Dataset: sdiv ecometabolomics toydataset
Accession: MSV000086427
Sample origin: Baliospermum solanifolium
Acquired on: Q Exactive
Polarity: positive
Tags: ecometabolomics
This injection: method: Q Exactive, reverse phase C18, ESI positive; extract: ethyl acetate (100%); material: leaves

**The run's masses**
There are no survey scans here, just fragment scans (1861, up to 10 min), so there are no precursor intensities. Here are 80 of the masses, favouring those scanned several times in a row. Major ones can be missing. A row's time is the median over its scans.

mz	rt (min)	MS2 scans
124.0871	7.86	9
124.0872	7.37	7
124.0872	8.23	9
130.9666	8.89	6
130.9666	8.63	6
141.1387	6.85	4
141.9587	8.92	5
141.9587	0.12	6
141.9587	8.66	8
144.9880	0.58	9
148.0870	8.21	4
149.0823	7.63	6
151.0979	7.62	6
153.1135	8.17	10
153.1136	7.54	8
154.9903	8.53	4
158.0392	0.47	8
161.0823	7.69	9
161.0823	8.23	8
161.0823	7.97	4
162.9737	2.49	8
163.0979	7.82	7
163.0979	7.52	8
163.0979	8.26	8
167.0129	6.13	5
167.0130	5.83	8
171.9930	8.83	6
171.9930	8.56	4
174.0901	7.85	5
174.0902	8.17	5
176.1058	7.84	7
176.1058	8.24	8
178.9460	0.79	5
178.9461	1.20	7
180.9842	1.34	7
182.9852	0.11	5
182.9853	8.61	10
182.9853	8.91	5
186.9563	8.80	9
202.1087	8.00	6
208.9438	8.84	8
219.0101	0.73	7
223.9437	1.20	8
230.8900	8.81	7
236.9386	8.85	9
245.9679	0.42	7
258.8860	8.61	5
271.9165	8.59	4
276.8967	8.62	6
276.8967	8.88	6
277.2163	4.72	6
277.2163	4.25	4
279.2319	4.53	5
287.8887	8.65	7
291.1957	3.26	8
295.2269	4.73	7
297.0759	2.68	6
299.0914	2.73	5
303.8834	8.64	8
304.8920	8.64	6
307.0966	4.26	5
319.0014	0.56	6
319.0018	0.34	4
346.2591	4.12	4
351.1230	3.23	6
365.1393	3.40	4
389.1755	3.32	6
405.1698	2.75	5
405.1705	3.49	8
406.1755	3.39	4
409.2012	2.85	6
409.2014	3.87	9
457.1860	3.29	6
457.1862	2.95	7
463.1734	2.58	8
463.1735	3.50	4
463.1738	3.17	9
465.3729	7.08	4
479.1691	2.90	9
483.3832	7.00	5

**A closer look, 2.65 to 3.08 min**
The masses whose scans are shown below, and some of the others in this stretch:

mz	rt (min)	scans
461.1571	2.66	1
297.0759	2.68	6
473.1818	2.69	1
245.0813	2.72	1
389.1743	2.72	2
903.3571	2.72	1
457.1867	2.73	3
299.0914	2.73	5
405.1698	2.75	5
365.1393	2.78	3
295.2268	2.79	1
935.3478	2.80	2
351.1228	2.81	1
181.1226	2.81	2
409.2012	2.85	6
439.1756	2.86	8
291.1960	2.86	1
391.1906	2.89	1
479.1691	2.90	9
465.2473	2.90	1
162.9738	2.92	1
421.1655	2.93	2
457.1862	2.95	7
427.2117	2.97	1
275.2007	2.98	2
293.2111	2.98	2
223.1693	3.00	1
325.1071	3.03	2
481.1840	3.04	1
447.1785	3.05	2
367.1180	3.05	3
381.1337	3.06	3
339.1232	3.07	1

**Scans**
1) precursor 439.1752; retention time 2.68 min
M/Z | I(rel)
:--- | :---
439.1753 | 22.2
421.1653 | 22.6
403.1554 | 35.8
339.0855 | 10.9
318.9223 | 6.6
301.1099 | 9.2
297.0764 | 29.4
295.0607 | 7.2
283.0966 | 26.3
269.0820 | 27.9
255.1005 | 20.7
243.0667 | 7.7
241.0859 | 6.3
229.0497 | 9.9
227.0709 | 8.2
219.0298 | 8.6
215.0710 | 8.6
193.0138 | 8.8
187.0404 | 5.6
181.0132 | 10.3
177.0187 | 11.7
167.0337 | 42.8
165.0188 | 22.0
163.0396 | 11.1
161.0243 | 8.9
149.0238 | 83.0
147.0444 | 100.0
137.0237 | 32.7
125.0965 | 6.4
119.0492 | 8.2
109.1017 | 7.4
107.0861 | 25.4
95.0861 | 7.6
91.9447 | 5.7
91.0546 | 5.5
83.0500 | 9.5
Ion C25H27O7+, likely [M+H]+ of C25H26O7; structure open. Confidence 0.93.
Annotated peaks:
  83.0500: C5H7O+
  91.0546: C7H7+
  95.0861: C7H11+
  107.0861: C8H11+
  109.1017: C8H13+
  119.0492: C8H7O+
  125.0965: C8H13O+
  137.0237: C7H5O3+
  147.0444: C9H7O2+
  149.0238: C8H5O3+
  161.0243: C9H5O3+
  163.0396: C9H7O3+
  165.0188: C8H5O4+
  167.0337: C8H7O4+
  177.0187: C9H5O4+
  181.0132: C8H5O5+
  187.0404: C11H7O3+
  193.0138: C9H5O5+
  215.0710: C13H11O3+
  219.0298: C11H7O5+
  227.0709: C14H11O3+
  229.0497: C13H9O4+
  241.0859: C15H13O3+
  243.0667: C14H11O4+
  269.0820: C16H13O4+
  283.0966: C17H15O4+
  295.0607: C17H11O5+
  297.0764: C17H13O5+
  403.1554: C25H23O5+ loss of 2 H2O
  421.1653: C25H25O6+ loss of H2O
  439.1753: C25H27O7+ precursor

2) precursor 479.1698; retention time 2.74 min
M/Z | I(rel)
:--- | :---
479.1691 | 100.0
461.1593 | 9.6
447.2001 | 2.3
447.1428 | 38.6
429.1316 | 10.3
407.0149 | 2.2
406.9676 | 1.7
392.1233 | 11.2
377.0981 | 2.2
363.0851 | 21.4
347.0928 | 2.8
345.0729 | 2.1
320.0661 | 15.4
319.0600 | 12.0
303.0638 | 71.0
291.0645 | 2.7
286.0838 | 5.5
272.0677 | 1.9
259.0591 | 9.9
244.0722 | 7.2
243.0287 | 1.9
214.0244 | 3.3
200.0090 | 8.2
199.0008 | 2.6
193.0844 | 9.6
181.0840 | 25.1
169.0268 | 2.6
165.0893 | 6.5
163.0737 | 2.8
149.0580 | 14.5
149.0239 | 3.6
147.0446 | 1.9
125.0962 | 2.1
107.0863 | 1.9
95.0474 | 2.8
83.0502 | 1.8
Ion C25H28NaO8+, likely [M+Na]+ of C25H28O8; structure open. Confidence 0.94.
Annotated peaks:
  149.0239: C8H5O3+
  149.0580: C7H10NaO2+
  165.0893: C8H14NaO2+
  181.0840: C8H14NaO3+
  193.0844: C9H14NaO3+
  200.0090: C9H5NaO4+•
  244.0722: C12H13NaO4+•
  259.0591: C12H12NaO5+
  303.0638: C17H12NaO4+
  319.0600: C17H12NaO5+
  320.0661: C17H13NaO5+•
  363.0851: C19H16NaO6+
  392.1233: C21H21NaO6+•
  447.1428: C24H24NaO7+ loss of CH4O
  461.1593: C25H26NaO7+ loss of H2O
  479.1691: C25H28NaO8+ precursor

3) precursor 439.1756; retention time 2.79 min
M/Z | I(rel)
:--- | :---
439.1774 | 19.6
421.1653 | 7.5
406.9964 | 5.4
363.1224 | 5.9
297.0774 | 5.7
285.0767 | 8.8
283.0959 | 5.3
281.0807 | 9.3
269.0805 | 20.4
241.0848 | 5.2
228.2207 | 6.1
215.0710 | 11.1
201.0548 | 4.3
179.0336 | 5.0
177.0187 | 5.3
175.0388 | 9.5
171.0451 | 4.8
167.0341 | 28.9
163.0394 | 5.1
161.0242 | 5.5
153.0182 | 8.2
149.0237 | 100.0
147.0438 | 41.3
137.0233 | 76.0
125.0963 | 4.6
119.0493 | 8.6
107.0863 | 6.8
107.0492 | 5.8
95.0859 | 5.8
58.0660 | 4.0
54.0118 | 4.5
Ion C25H27O7+, likely [M+H]+ of C25H26O7; structure open. Confidence 0.82.
Annotated peaks:
  95.0859: C7H11+
  107.0492: C7H7O+
  107.0863: C8H11+
  119.0493: C8H7O+
  125.0963: C8H13O+
  137.0233: C7H5O3+
  147.0438: C9H7O2+
  149.0237: C8H5O3+
  153.0182: C7H5O4+
  161.0242: C9H5O3+
  163.0394: C9H7O3+
  167.0341: C8H7O4+
  171.0451: C11H7O2+
  175.0388: C10H7O3+
  177.0187: C9H5O4+
  179.0336: C9H7O4+
  201.0548: C12H9O3+
  215.0710: C13H11O3+
  281.0807: C17H13O4+
  285.0767: C16H13O5+
  297.0774: C17H13O5+
  421.1653: C25H25O6+ loss of H2O
  439.1774: C25H27O7+ precursor

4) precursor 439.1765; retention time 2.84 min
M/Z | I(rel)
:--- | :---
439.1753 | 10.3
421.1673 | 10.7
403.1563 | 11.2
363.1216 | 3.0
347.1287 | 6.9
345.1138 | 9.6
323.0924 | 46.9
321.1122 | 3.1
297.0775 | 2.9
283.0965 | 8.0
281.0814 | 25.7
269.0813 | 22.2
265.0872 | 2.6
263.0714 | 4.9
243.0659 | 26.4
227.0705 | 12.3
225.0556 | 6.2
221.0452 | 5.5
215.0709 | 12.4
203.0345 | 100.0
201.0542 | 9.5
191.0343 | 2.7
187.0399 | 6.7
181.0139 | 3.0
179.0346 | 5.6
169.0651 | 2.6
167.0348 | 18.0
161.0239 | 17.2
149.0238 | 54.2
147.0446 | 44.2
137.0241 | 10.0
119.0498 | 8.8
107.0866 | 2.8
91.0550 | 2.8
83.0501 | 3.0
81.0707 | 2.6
Ion C25H27O7+, likely [M+H]+ of C25H26O7; structure open. This scan alone may not settle the call. Confidence 0.76.
Annotated peaks:
  119.0498: C8H7O+
  137.0241: C7H5O3+
  147.0446: C9H7O2+
  149.0238: C8H5O3+
  161.0239: C9H5O3+
  167.0348: C8H7O4+
  179.0346: C9H7O4+
  187.0399: C11H7O3+
  203.0345: C11H7O4+
  215.0709: C13H11O3+
  221.0452: C11H9O5+
  225.0556: C14H9O3+
  227.0705: C14H11O3+
  243.0659: C14H11O4+
  263.0714: C17H11O3+
  269.0813: C16H13O4+
  281.0814: C17H13O4+
  283.0965: C17H15O4+
  323.0924: C19H15O5+
  345.1138: C22H17O4+
  347.1287: C22H19O4+ loss of C3H8O3
  403.1563: C25H23O5+ loss of 2 H2O
  421.1673: C25H25O6+ loss of H2O
  439.1753: C25H27O7+ precursor

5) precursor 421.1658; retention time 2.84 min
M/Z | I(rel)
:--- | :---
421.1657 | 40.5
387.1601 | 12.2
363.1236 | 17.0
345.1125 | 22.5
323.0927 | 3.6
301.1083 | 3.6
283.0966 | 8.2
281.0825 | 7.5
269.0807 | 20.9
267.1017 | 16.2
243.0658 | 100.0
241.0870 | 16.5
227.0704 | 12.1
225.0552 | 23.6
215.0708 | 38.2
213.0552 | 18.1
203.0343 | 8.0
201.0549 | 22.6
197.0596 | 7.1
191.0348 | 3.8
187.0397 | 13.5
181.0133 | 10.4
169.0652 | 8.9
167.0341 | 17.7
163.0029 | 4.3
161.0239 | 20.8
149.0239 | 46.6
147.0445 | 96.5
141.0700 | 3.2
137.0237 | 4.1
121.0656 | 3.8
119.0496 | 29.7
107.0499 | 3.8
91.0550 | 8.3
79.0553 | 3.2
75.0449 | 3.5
The ion is C25H25O6+. Confidence 0.96.
Annotated peaks:
  91.0550: C7H7+
  119.0496: C8H7O+
  137.0237: C7H5O3+
  147.0445: C9H7O2+
  149.0239: C8H5O3+
  161.0239: C9H5O3+
  167.0341: C8H7O4+
  169.0652: C12H9O+
  181.0133: C8H5O5+
  187.0397: C11H7O3+
  197.0596: C13H9O2+
  201.0549: C12H9O3+
  203.0343: C11H7O4+
  213.0552: C13H9O3+
  215.0708: C13H11O3+
  225.0552: C14H9O3+
  227.0704: C14H11O3+
  241.0870: C15H13O3+
  243.0658: C14H11O4+
  267.1017: C17H15O3+
  281.0825: C17H13O4+
  283.0966: C17H15O4+
  345.1125: C22H17O4+ loss of C3H8O2
  363.1236: C22H19O5+ loss of C3H6O
  421.1657: C25H25O6+ precursor

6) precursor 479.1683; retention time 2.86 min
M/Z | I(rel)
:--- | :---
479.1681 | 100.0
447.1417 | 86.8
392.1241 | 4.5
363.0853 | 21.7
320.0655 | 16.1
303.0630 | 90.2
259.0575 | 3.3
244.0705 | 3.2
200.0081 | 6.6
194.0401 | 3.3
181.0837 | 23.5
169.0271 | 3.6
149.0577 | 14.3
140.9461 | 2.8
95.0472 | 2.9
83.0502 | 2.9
Ion C25H28NaO8+, likely [M+Na]+ of C25H28O8; structure open. Another ion of the same compound would help confirm this. Confidence 0.86.
Annotated peaks:
  149.0577: C7H10NaO2+
  181.0837: C8H14NaO3+
  303.0630: C17H12NaO4+
  320.0655: C17H13NaO5+•
  363.0853: C19H16NaO6+
  447.1417: C24H24NaO7+ loss of CH4O
  479.1681: C25H28NaO8+ precursor

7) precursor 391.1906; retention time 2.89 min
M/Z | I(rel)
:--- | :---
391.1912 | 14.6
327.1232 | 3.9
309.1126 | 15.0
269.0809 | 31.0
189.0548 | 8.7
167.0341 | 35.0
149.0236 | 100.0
The ion is C25H27O4+. Confidence 1.00.
Chance of each structure for C25H28O5 [M+H-H2O]+:
  11% C=C(C)C(O)CCC(C)=CCc1c(O)ccc(C(=O)C=Cc2ccc(O)cc2)c1O
  89% none of these
Annotated peaks:
  149.0236: C8H5O3+
  167.0341: C8H7O4+
  189.0548: C11H9O3+
  269.0809: C16H13O4+
  309.1126: C19H17O4+ loss of C6H10
  391.1912: C25H27O4+ precursor

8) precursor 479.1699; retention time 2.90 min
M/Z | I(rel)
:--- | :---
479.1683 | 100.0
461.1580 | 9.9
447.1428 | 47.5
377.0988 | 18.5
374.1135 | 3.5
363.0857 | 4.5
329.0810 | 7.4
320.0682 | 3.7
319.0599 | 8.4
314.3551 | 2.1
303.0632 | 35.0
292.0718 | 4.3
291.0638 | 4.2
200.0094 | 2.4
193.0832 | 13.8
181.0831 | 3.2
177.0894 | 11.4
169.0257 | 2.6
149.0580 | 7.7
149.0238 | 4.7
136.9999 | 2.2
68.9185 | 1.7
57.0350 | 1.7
Ion C25H28NaO8+, likely [M+Na]+ of C25H28O8; structure open. Another ion of the same compound would help confirm this. Confidence 0.81.
Annotated peaks:
  149.0238: C8H5O3+
  149.0580: C7H10NaO2+
  169.0257: C9H6NaO2+
  177.0894: C9H14NaO2+
  193.0832: C9H14NaO3+
  291.0638: C16H12NaO4+
  303.0632: C17H12NaO4+
  319.0599: C17H12NaO5+
  363.0857: C19H16NaO6+
  447.1428: C24H24NaO7+ loss of CH4O
  461.1580: C25H26NaO7+ loss of H2O
  479.1683: C25H28NaO8+ precursor

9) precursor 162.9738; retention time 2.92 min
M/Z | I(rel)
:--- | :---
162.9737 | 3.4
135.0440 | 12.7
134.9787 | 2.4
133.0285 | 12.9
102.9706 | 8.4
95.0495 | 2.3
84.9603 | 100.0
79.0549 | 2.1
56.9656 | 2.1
Probably not a sample metabolite as such: calcium adduct ion, CaC3H7O3S+. Confidence 0.60.

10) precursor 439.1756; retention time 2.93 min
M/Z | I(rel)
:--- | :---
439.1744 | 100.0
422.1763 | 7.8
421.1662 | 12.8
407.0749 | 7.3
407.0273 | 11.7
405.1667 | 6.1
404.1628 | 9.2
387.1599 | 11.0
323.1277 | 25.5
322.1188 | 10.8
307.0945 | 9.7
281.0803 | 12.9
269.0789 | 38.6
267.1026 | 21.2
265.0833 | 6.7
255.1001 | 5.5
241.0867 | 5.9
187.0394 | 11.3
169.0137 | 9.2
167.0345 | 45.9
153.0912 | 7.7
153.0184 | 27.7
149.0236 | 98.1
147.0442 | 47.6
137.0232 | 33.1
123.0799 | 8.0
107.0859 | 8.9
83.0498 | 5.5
Best ion formula, uncertain: C25H27O7+. Confidence 0.85.
Annotated peaks:
  83.0498: C5H7O+
  107.0859: C8H11+
  123.0799: C8H11O+
  137.0232: C7H5O3+
  147.0442: C9H7O2+
  149.0236: C8H5O3+
  153.0184: C7H5O4+
  153.0912: C9H13O2+
  167.0345: C8H7O4+
  169.0137: C7H5O5+
  187.0394: C11H7O3+
  241.0867: C15H13O3+
  267.1026: C17H15O3+
  323.1277: C20H19O4+
  421.1662: C25H25O6+ loss of H2O
  439.1744: C25H27O7+ precursor

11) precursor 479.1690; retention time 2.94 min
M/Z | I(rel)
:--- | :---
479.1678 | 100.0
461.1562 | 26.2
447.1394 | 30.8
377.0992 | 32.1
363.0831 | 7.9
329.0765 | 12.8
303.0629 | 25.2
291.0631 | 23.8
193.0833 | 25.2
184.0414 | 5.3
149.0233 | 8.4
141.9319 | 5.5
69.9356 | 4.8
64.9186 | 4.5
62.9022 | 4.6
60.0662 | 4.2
The ion is C25H28NaO8+. Another ion of the same compound would help confirm this.

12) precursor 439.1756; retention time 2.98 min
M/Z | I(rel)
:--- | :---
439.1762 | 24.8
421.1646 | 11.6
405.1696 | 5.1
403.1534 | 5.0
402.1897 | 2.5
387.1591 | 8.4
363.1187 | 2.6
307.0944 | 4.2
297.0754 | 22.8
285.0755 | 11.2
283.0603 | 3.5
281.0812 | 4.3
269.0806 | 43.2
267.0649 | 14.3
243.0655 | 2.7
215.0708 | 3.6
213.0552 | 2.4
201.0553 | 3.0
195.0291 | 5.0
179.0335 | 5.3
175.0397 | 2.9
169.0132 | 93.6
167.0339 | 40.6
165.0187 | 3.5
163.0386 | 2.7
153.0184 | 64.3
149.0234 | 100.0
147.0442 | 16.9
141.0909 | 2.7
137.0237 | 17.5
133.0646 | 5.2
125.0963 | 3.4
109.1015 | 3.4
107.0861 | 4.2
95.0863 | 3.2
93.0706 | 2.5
Ion C25H27O7+, likely [M+H]+ of C25H26O7; structure open. Confidence 0.73.
Annotated peaks:
  107.0861: C8H11+
  133.0646: C9H9O+
  137.0237: C7H5O3+
  147.0442: C9H7O2+
  149.0234: C8H5O3+
  153.0184: C7H5O4+
  167.0339: C8H7O4+
  169.0132: C7H5O5+
  179.0335: C9H7O4+
  195.0291: C9H7O5+
  281.0812: C17H13O4+
  421.1646: C25H25O6+ loss of H2O
  439.1762: C25H27O7+ precursor

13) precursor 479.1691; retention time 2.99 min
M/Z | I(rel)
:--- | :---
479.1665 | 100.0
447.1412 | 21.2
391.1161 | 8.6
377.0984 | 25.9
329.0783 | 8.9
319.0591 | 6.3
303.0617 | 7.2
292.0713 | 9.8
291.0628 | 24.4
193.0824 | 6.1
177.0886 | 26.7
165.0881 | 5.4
Ion C25H28NaO8+, likely [M+Na]+ of C25H28O8; structure open. Another ion of the same compound would help confirm this. Confidence 0.77.
Annotated peaks:
  177.0886: C9H14NaO2+
  291.0628: C16H12NaO4+
  292.0713: C16H13NaO4+•
  319.0591: C17H12NaO5+
  329.0783: C19H14NaO4+
  391.1161: C21H20NaO6+ loss of C4H8O2
  479.1665: C25H28NaO8+ precursor

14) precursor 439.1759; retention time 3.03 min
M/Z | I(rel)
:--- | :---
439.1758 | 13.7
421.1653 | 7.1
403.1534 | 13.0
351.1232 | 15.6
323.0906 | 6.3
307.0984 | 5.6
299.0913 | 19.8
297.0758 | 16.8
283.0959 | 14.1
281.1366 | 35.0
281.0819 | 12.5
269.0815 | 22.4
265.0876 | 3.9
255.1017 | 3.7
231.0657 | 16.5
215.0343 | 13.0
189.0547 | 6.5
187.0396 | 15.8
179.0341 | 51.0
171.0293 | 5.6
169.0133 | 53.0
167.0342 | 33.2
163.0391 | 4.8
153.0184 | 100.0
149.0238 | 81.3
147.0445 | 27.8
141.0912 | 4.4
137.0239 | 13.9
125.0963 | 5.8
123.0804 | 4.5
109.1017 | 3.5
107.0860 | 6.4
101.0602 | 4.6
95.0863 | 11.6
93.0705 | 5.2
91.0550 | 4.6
Ion C25H27O7+, likely [M+H]+ of C25H26O7; structure open. Confidence 0.71.
Annotated peaks:
  91.0550: C7H7+
  93.0705: C7H9+
  95.0863: C7H11+
  101.0602: C5H9O2+
  107.0860: C8H11+
  123.0804: C8H11O+
  125.0963: C8H13O+
  137.0239: C7H5O3+
  141.0912: C8H13O2+
  147.0445: C9H7O2+
  149.0238: C8H5O3+
  153.0184: C7H5O4+
  163.0391: C9H7O3+
  167.0342: C8H7O4+
  169.0133: C7H5O5+
  171.0293: C7H7O5+
  179.0341: C9H7O4+
  187.0396: C11H7O3+
  189.0547: C11H9O3+
  215.0343: C12H7O4+
  231.0657: C13H11O4+
  269.0815: C16H13O4+
  281.0819: C17H13O4+
  297.0758: C17H13O5+
  299.0913: C17H15O5+
  307.0984: C19H15O4+
  351.1232: C21H19O5+ loss of C4H8O2
  421.1653: C25H25O6+ loss of H2O
  439.1758: C25H27O7+ precursor

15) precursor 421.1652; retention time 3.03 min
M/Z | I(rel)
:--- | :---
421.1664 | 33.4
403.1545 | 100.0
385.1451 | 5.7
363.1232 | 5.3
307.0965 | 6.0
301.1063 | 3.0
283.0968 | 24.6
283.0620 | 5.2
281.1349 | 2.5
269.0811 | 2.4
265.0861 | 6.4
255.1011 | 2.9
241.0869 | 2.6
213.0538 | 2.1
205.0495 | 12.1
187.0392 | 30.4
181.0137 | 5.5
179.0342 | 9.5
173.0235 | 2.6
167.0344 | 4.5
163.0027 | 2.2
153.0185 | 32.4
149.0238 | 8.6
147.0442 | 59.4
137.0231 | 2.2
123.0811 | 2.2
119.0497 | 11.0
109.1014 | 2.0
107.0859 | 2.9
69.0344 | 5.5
The ion is C25H25O6+. Confidence 0.99.
Annotated peaks:
  69.0344: C4H5O+
  119.0497: C8H7O+
  147.0442: C9H7O2+
  149.0238: C8H5O3+
  153.0185: C7H5O4+
  167.0344: C8H7O4+
  179.0342: C9H7O4+
  181.0137: C8H5O5+
  187.0392: C11H7O3+
  205.0495: C11H9O4+
  265.0861: C17H13O3+
  283.0620: C16H11O5+
  283.0968: C17H15O4+
  307.0965: C19H15O4+
  363.1232: C22H19O5+ loss of C3H6O
  385.1451: C25H21O4+ loss of 2 H2O
  403.1545: C25H23O5+ loss of H2O
  421.1664: C25H25O6+ precursor

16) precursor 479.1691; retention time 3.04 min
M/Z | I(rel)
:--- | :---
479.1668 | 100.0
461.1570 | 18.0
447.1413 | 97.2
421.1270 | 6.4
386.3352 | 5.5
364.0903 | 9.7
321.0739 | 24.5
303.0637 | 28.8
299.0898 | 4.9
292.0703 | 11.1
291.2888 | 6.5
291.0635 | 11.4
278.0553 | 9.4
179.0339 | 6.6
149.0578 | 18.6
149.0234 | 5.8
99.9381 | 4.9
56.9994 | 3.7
Ion C25H28NaO8+, likely [M+Na]+ of C25H28O8; structure open. Another ion of the same compound would help confirm this. Confidence 0.83.
Annotated peaks:
  149.0234: C8H5O3+
  149.0578: C7H10NaO2+
  179.0339: C9H7O4+
  291.0635: C16H12NaO4+
  299.0898: C15H16NaO5+
  303.0637: C17H12NaO4+
  321.0739: C17H14NaO5+
  421.1270: C22H22NaO7+ loss of C3H6O
  447.1413: C24H24NaO7+ loss of CH4O
  461.1570: C25H26NaO7+ loss of H2O
  479.1668: C25H28NaO8+ precursor

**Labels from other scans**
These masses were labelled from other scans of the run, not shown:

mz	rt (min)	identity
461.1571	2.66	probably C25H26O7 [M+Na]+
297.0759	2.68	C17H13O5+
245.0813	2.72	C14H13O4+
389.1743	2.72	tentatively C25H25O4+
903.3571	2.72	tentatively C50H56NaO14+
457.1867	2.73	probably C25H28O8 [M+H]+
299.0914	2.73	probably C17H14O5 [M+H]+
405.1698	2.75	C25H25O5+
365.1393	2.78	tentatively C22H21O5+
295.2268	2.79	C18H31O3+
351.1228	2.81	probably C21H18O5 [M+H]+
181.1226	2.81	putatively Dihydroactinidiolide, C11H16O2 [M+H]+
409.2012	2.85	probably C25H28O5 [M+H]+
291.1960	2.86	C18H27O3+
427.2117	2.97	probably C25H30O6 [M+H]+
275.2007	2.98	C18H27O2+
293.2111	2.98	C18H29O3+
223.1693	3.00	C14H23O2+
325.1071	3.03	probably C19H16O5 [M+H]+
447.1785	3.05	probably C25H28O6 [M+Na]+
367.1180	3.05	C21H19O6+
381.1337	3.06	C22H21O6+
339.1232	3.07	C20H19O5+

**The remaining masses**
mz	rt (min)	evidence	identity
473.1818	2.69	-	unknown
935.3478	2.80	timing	probably [2M+Na]+ of the molecule that gives 457.1867 (C25H28O8)
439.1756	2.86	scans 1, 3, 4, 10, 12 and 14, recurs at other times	probably C25H26O7 [M+H]+ (perhaps background, or a peak's tail)
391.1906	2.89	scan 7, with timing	probably [M+H-H2O]+ of the molecule that gives 409.2012 (C25H28O5)
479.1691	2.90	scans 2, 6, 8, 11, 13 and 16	probably C25H28O8 [M+Na]+
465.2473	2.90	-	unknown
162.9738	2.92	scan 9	probably a calcium adduct ion
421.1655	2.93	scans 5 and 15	C25H25O6+
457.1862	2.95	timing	probably [M+H]+ of the molecule that gives 479.1691 (C25H28O8)
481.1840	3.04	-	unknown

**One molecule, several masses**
- At 2.73 min, 2 masses probably come from one molecule, C25H28O8: 457.1867 [M+H]+ and 935.3478 [2M+Na]+.
- At 2.85 min, 2 masses probably come from one molecule, C25H28O5: 409.2012 [M+H]+ and 391.1906 [M+H-H2O]+.
- At 2.90 min, 2 masses probably come from one molecule, C25H28O8: 479.1691 [M+Na]+ and 457.1862 [M+H]+.